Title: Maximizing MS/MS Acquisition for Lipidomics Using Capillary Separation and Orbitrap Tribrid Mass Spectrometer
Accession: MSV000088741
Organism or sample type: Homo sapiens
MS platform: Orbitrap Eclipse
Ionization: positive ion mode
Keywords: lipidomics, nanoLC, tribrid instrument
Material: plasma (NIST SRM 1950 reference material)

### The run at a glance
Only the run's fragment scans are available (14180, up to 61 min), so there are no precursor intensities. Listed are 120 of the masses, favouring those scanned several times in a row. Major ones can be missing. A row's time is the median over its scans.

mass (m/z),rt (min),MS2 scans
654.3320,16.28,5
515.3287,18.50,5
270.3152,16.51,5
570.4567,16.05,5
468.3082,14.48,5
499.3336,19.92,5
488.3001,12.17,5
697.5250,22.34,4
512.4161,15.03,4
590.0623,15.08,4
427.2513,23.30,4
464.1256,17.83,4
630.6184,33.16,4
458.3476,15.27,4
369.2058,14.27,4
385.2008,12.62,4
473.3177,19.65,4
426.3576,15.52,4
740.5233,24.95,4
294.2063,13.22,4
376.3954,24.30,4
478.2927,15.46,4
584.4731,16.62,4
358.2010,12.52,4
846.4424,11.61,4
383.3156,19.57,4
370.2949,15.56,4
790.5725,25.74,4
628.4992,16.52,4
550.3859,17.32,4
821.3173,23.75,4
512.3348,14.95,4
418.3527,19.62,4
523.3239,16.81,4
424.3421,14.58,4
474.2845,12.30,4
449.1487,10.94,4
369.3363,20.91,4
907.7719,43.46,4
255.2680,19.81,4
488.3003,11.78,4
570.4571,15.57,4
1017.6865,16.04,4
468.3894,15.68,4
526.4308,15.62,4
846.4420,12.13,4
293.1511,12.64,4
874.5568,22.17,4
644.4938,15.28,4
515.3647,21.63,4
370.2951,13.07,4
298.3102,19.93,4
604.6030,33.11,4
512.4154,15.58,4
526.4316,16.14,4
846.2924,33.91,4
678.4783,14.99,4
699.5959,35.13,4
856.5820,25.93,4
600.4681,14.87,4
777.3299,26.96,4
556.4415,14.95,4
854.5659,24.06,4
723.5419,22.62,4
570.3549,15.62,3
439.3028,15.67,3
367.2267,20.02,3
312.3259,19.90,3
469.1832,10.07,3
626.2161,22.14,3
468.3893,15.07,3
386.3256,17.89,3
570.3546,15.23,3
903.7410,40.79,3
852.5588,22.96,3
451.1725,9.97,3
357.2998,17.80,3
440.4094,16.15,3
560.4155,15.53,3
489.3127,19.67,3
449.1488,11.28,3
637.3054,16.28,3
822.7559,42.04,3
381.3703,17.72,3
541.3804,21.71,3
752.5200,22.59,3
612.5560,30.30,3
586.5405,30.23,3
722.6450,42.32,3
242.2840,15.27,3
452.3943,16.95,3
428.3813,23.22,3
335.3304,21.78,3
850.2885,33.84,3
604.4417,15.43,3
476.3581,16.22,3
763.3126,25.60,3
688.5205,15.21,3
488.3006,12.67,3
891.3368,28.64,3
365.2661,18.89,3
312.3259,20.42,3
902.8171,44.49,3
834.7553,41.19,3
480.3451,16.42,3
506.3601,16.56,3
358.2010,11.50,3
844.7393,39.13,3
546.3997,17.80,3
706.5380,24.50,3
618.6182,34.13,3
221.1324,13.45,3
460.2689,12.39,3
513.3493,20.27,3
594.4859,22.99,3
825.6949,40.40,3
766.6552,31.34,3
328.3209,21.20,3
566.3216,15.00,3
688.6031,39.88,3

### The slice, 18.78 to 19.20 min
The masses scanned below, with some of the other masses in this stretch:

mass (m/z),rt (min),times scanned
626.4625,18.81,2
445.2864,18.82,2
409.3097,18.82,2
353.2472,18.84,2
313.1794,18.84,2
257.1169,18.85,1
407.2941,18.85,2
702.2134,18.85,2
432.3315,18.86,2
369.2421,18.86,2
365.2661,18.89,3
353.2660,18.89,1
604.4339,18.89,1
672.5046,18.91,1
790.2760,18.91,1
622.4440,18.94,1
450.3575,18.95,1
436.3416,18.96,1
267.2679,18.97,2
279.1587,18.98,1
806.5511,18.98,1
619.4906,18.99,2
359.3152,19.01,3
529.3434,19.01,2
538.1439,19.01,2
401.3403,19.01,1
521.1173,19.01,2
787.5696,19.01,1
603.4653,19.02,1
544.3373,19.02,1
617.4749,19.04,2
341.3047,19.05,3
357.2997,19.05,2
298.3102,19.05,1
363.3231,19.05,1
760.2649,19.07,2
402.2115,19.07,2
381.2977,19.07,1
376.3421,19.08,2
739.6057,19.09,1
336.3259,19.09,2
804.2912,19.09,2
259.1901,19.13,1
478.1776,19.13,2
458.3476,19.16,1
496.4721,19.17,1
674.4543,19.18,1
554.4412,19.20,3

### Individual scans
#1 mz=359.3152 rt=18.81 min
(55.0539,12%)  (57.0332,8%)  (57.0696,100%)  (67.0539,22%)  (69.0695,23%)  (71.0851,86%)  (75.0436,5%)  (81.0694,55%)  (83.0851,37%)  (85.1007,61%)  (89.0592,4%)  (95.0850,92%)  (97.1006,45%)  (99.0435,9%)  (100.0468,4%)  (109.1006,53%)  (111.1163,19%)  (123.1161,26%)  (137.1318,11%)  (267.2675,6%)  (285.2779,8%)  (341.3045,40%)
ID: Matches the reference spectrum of MG 18:0: C21H42O4, ion [M+H]+.
Assigned peaks: 341.3045: C21H41O3+ (H2O lost); 137.1318: C10H17+; 123.1161: C9H15+; 111.1163: C8H15+; 109.1006: C8H13+; 97.1006: C7H13+; 95.0850: C7H11+; 85.1007: C6H13+; 83.0851: C6H11+; 81.0694: C6H9+; 75.0436: C3H7O2+; 71.0851: C5H11+; 69.0695: C5H9+; 67.0539: C5H7+; 57.0696: C4H9+; 57.0332: C3H5O+; 55.0539: C4H7+

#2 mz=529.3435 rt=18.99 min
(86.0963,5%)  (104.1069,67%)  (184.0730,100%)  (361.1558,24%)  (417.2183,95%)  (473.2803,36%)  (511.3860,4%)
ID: Mass differences fit C4H8 to 473.2803. Fragments with one fitting formula: 104.1069 C5H14NO+, 86.0963 C5H12N+. Formula: undetermined. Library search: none.

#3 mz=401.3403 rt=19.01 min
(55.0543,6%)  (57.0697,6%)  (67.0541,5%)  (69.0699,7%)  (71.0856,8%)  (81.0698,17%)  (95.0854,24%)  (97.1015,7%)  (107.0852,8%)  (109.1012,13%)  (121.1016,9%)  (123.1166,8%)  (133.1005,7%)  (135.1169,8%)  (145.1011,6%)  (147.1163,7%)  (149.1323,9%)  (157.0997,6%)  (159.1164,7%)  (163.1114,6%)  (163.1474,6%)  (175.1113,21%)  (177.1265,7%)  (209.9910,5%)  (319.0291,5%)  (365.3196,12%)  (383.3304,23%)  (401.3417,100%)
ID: Ion formula C27H45O2+; adduct and structure open.
Assigned peaks: 401.3417: precursor; 383.3304: C27H43O+ (H2O lost); 365.3196: C27H41+ (2 H2O lost); 177.1265: C12H17O+; 175.1113: C12H15O+; 163.1474: C12H19+; 163.1114: C11H15O+; 159.1164: C12H15+; 149.1323: C11H17+; 147.1163: C11H15+; 145.1011: C11H13+; 135.1169: C10H15+; 133.1005: C10H13+; 123.1166: C9H15+; 121.1016: C9H13+; 109.1012: C8H13+; 107.0852: C8H11+; 97.1015: C7H13+; 95.0854: C7H11+; 81.0698: C6H9+; 71.0856: C5H11+; 69.0699: C5H9+; 67.0541: C5H7+; 57.0697: C4H9+; 55.0543: C4H7+

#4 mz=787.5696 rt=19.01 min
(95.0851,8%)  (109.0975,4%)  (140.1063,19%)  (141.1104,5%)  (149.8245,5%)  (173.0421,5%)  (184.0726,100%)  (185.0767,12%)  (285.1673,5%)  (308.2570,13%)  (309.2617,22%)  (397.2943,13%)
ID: Fragments with one fitting formula: 140.1063 C8H14NO+, 95.0851 C7H11+. Formula: undetermined. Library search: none.

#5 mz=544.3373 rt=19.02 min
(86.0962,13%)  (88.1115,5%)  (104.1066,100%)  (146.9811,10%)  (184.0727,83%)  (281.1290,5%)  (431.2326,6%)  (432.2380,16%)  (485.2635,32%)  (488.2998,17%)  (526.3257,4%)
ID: [M+Na]+ of LPC 18:1, C26H52NO7P. This ion alone may not settle the call.
Assigned peaks: 526.3257: C26H50NNaO6P+ (H2O lost); 485.2635: C23H43NaO7P+ (C3H9N lost); 146.9811: C2H5NaO4P+; 104.1066: C5H14NO+; 88.1115: C5H14N+; 86.0962: C5H12N+

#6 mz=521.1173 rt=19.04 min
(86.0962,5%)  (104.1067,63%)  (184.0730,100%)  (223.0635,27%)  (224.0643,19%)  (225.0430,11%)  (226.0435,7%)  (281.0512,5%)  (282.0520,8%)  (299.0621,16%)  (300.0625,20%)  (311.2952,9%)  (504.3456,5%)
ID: Reads as siloxane background ion. A better scan would help confirm this.

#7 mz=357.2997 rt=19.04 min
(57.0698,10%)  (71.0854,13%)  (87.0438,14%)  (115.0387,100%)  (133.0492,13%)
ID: Ion C21H41O4+, likely [M+H]+ of C21H40O4; structure open.
Assigned peaks: 133.0492: C5H9O4+; 115.0387: C5H7O3+; 87.0438: C4H7O2+; 71.0854: C5H11+; 57.0698: C4H9+
Structure candidates for C21H40O4 [M+H]+, most likely first: bis(2-ethylhexyl) pentanedioate, CCCCC(CC)COC(=O)CCCC(=O)OCC(CC)CCCC, p=0.14; bis(2-ethylhexyl) 2-methylbutanedioate, CCCCC(CC)COC(=O)CC(C)C(=O)OCC(CC)CCCC, p=0.03; other, p=0.83

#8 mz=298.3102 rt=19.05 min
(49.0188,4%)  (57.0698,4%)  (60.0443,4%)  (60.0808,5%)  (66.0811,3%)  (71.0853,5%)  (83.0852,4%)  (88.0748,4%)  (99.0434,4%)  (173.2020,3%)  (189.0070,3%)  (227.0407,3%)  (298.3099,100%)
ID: Ion formula C19H40NO+; adduct and structure open.
Assigned peaks: 298.3099: precursor; 88.0748: C4H10NO+; 83.0852: C6H11+; 71.0853: C5H11+; 60.0808: C3H10N+; 60.0443: C2H6NO+; 57.0698: C4H9+

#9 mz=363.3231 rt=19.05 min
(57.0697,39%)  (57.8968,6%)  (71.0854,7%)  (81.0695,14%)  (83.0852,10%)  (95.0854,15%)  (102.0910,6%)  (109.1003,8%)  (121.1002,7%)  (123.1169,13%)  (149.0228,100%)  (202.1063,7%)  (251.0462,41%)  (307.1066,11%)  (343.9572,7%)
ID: Fragments with one fitting formula: 123.1169 C9H15+, 121.1002 C9H13+, 109.1003 C8H13+, 102.0910 C5H12NO+, 95.0854 C7H11+, 83.0852 C6H11+, 81.0695 C6H9+, 71.0854 C5H11+, 57.0697 C4H9+. Formula: undetermined. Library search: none.

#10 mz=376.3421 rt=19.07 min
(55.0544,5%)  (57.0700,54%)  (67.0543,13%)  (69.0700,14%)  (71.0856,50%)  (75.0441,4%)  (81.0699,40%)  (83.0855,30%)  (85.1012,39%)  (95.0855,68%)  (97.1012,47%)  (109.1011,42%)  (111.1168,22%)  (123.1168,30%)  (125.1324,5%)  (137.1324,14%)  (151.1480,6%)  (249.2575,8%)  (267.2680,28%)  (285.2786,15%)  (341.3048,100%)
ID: C21H42O4, seen as [M+NH4]+: MG 18:0.
Assigned peaks: 341.3048: C21H41O3+ (H2O + NH3 lost); 285.2786: C18H37O2+ (C3H9NO2 lost); 267.2680: C18H35O+; 249.2575: C18H33+; 151.1480: C11H19+; 137.1324: C10H17+; 125.1324: C9H17+; 123.1168: C9H15+; 111.1168: C8H15+; 109.1011: C8H13+; 97.1012: C7H13+; 95.0855: C7H11+; 85.1012: C6H13+; 83.0855: C6H11+; 81.0699: C6H9+; 75.0441: C3H7O2+; 71.0856: C5H11+

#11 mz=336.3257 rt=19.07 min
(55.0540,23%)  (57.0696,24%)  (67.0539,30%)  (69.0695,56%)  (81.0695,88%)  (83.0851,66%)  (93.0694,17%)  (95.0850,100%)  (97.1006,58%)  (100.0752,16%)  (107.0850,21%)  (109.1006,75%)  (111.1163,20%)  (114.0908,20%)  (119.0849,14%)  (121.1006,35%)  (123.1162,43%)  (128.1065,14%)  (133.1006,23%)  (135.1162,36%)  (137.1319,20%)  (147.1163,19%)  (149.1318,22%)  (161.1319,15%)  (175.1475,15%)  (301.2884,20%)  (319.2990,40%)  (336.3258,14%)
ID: Ion C22H42NO+, likely [M+H]+ of C22H41NO; structure open.
Assigned peaks: 336.3258: precursor; 319.2990: C22H39O+ (NH3 lost); 301.2884: C22H37+ (H2O + NH3 lost); 175.1475: C13H19+; 161.1319: C12H17+; 149.1318: C11H17+; 147.1163: C11H15+; 137.1319: C10H17+; 135.1162: C10H15+; 133.1006: C10H13+; 128.1065: C7H14NO+; 123.1162: C9H15+; 121.1006: C9H13+; 119.0849: C9H11+; 114.0908: C6H12NO+; 111.1163: C8H15+; 109.1006: C8H13+; 107.0850: C8H11+; 100.0752: C5H10NO+; 97.1006: C7H13+; 95.0850: C7H11+; 93.0694: C7H9+; 83.0851: C6H11+; 81.0695: C6H9+; 69.0695: C5H9+; 67.0539: C5H7+; 57.0696: C4H9+; 55.0540: C4H7+

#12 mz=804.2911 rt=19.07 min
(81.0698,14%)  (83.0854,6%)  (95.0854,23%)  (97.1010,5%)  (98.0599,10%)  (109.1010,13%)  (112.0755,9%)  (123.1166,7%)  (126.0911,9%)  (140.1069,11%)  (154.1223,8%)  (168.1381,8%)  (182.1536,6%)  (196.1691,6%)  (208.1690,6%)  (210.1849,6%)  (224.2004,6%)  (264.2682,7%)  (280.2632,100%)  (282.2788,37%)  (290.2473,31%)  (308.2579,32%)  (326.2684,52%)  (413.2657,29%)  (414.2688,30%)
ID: Fragments with one fitting formula: 168.1381 C10H18NO+, 154.1223 C9H16NO+, 140.1069 C8H14NO+, 126.0911 C7H12NO+, 123.1166 C9H15+, 112.0755 C6H10NO+, 109.1010 C8H13+, 98.0599 C5H8NO+, 97.1010 C7H13+, 95.0854 C7H11+, 83.0854 C6H11+, 81.0698 C6H9+. Formula: undetermined. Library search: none.

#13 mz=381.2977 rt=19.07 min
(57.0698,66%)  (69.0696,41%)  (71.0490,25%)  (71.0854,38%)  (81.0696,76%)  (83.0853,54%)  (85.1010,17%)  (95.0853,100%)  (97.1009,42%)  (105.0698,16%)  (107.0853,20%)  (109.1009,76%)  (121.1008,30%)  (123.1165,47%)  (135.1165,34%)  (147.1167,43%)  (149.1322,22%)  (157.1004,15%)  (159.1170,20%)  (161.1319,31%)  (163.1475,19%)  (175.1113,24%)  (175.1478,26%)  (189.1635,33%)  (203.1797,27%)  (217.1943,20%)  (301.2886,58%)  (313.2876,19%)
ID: Comes out with scan 10, and the two masses fit one molecule, C21H42O4, as [M+NH4]+ there and [M+Na]+ here. A weak lead: MG 18:0, C21H42O4, [M+Na]+.
Assigned peaks: 203.1797: C15H23+; 189.1635: C14H21+; 175.1478: C13H19+; 163.1475: C12H19+; 161.1319: C12H17+; 159.1170: C12H15+; 149.1322: C11H17+; 147.1167: C11H15+; 135.1165: C10H15+; 123.1165: C9H15+; 121.1008: C9H13+; 109.1009: C8H13+; 107.0853: C8H11+; 105.0698: C8H9+; 97.1009: C7H13+; 95.0853: C7H11+; 85.1010: C6H13+; 83.0853: C6H11+; 81.0696: C6H9+; 71.0854: C5H11+; 71.0490: C4H7O+; 69.0696: C5H9+; 57.0698: C4H9+

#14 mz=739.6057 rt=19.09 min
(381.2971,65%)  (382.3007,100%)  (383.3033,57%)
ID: Elutes with scan 10, and together they fit one molecule, C21H42O4, as [M+NH4]+ there and [2M+Na]+ here. That would make the ion C42H84NaO8+.

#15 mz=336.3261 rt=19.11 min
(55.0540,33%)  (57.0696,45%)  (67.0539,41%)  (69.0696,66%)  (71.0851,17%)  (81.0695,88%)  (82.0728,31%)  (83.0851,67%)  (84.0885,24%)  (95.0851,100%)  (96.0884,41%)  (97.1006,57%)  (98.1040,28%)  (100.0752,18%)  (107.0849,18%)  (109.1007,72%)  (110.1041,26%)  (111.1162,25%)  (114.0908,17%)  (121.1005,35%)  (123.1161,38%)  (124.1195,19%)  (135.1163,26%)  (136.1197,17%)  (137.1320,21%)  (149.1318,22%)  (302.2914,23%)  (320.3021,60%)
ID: Ion formula C22H42NO+; adduct and structure open.
Assigned peaks: 149.1318: C11H17+; 137.1320: C10H17+; 135.1163: C10H15+; 123.1161: C9H15+; 121.1005: C9H13+; 114.0908: C6H12NO+; 111.1162: C8H15+; 109.1007: C8H13+; 107.0849: C8H11+; 100.0752: C5H10NO+; 97.1006: C7H13+; 95.0851: C7H11+; 83.0851: C6H11+; 81.0695: C6H9+; 71.0851: C5H11+; 69.0696: C5H9+; 67.0539: C5H7+; 57.0696: C4H9+; 55.0540: C4H7+

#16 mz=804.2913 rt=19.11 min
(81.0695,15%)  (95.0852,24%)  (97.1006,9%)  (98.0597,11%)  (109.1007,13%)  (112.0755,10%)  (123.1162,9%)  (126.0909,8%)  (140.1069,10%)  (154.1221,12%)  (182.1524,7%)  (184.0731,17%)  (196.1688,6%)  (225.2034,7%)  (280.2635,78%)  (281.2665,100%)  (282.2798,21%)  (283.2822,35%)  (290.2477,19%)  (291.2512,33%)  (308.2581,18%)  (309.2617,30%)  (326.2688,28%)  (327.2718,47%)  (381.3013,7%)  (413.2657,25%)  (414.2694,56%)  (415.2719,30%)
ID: Fragments with one fitting formula: 154.1221 C9H16NO+, 140.1069 C8H14NO+, 126.0909 C7H12NO+, 123.1162 C9H15+, 112.0755 C6H10NO+, 109.1007 C8H13+, 98.0597 C5H8NO+, 97.1006 C7H13+, 95.0852 C7H11+, 81.0695 C6H9+. Formula: undetermined. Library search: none.

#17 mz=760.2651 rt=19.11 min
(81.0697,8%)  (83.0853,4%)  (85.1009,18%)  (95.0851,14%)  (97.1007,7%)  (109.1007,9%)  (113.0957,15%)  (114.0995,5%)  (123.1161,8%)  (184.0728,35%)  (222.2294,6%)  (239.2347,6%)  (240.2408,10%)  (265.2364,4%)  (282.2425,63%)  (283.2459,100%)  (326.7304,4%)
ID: Fragments with one fitting formula: 123.1161 C9H15+, 113.0957 C7H13O+, 109.1007 C8H13+, 97.1007 C7H13+, 95.0851 C7H11+, 85.1009 C6H13+, 81.0697 C6H9+. Formula: undetermined. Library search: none.

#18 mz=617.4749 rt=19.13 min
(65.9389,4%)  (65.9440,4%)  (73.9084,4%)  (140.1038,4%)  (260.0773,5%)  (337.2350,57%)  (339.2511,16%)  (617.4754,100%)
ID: Best ion formula, uncertain: C36H66NaO6+.
Assigned peaks: 617.4754: precursor; 339.2511: C20H35O4+; 337.2350: C18H34NaO4+

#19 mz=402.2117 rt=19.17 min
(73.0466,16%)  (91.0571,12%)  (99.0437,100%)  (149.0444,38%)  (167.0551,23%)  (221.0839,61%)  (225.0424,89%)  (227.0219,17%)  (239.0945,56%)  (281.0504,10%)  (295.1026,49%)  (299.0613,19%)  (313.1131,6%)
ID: Reads as siloxane background ion.

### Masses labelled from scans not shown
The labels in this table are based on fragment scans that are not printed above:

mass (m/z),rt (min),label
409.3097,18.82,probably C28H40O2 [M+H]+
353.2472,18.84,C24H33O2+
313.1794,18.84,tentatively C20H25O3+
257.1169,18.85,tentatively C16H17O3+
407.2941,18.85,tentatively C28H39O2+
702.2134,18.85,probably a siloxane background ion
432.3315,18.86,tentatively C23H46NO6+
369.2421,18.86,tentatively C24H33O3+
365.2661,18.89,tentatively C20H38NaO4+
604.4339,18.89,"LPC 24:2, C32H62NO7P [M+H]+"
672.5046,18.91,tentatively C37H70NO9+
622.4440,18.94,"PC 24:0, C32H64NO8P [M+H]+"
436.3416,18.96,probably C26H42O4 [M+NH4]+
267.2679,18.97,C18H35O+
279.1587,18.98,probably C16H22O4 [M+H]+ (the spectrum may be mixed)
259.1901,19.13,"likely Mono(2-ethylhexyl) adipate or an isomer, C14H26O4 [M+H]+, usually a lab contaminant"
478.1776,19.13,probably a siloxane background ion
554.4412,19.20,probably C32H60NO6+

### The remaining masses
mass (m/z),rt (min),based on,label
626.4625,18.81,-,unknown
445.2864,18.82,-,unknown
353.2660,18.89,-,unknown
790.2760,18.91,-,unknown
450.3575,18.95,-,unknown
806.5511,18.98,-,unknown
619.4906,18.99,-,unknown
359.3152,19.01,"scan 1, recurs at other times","putatively MG 18:0, C21H42O4 [M+H]+ (perhaps background, or a peak's tail)"
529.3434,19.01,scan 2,unknown
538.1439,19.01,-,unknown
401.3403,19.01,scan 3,C27H45O2+
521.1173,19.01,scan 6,probably a siloxane background ion
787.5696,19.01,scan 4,unknown
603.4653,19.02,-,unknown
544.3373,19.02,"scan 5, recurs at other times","likely LPC 18:1, C26H52NO7P [M+Na]+ (perhaps background, or a peak's tail)"
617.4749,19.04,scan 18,tentatively C36H66NaO6+
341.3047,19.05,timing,probably [M+H-H2O]+ of the molecule that gives 376.3421 (putatively MG 18:0)
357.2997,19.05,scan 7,probably C21H40O4 [M+H]+
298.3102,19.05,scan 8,C19H40NO+
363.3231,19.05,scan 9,unknown
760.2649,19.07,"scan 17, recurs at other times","unknown (perhaps background, or a peak's tail)"
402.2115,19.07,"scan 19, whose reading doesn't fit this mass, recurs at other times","unknown (perhaps background, or a peak's tail)"
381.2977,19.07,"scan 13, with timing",probably [M+Na]+ of the molecule that gives 376.3421 (putatively MG 18:0)
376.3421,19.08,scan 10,"putatively MG 18:0, C21H42O4 [M+NH4]+"
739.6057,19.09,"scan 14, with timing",probably [2M+Na]+ of the molecule that gives 376.3421 (putatively MG 18:0)
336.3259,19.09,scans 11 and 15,probably C22H41NO [M+H]+
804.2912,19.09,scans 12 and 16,unknown
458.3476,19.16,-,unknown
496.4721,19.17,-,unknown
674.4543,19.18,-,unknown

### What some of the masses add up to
- At 19.08 min, 4 masses probably come from one molecule, putatively MG 18:0 (C21H42O4): 376.3421 [M+NH4]+, 381.2977 [M+Na]+, 341.3047 [M+H-H2O]+ and 739.6057 [2M+Na]+.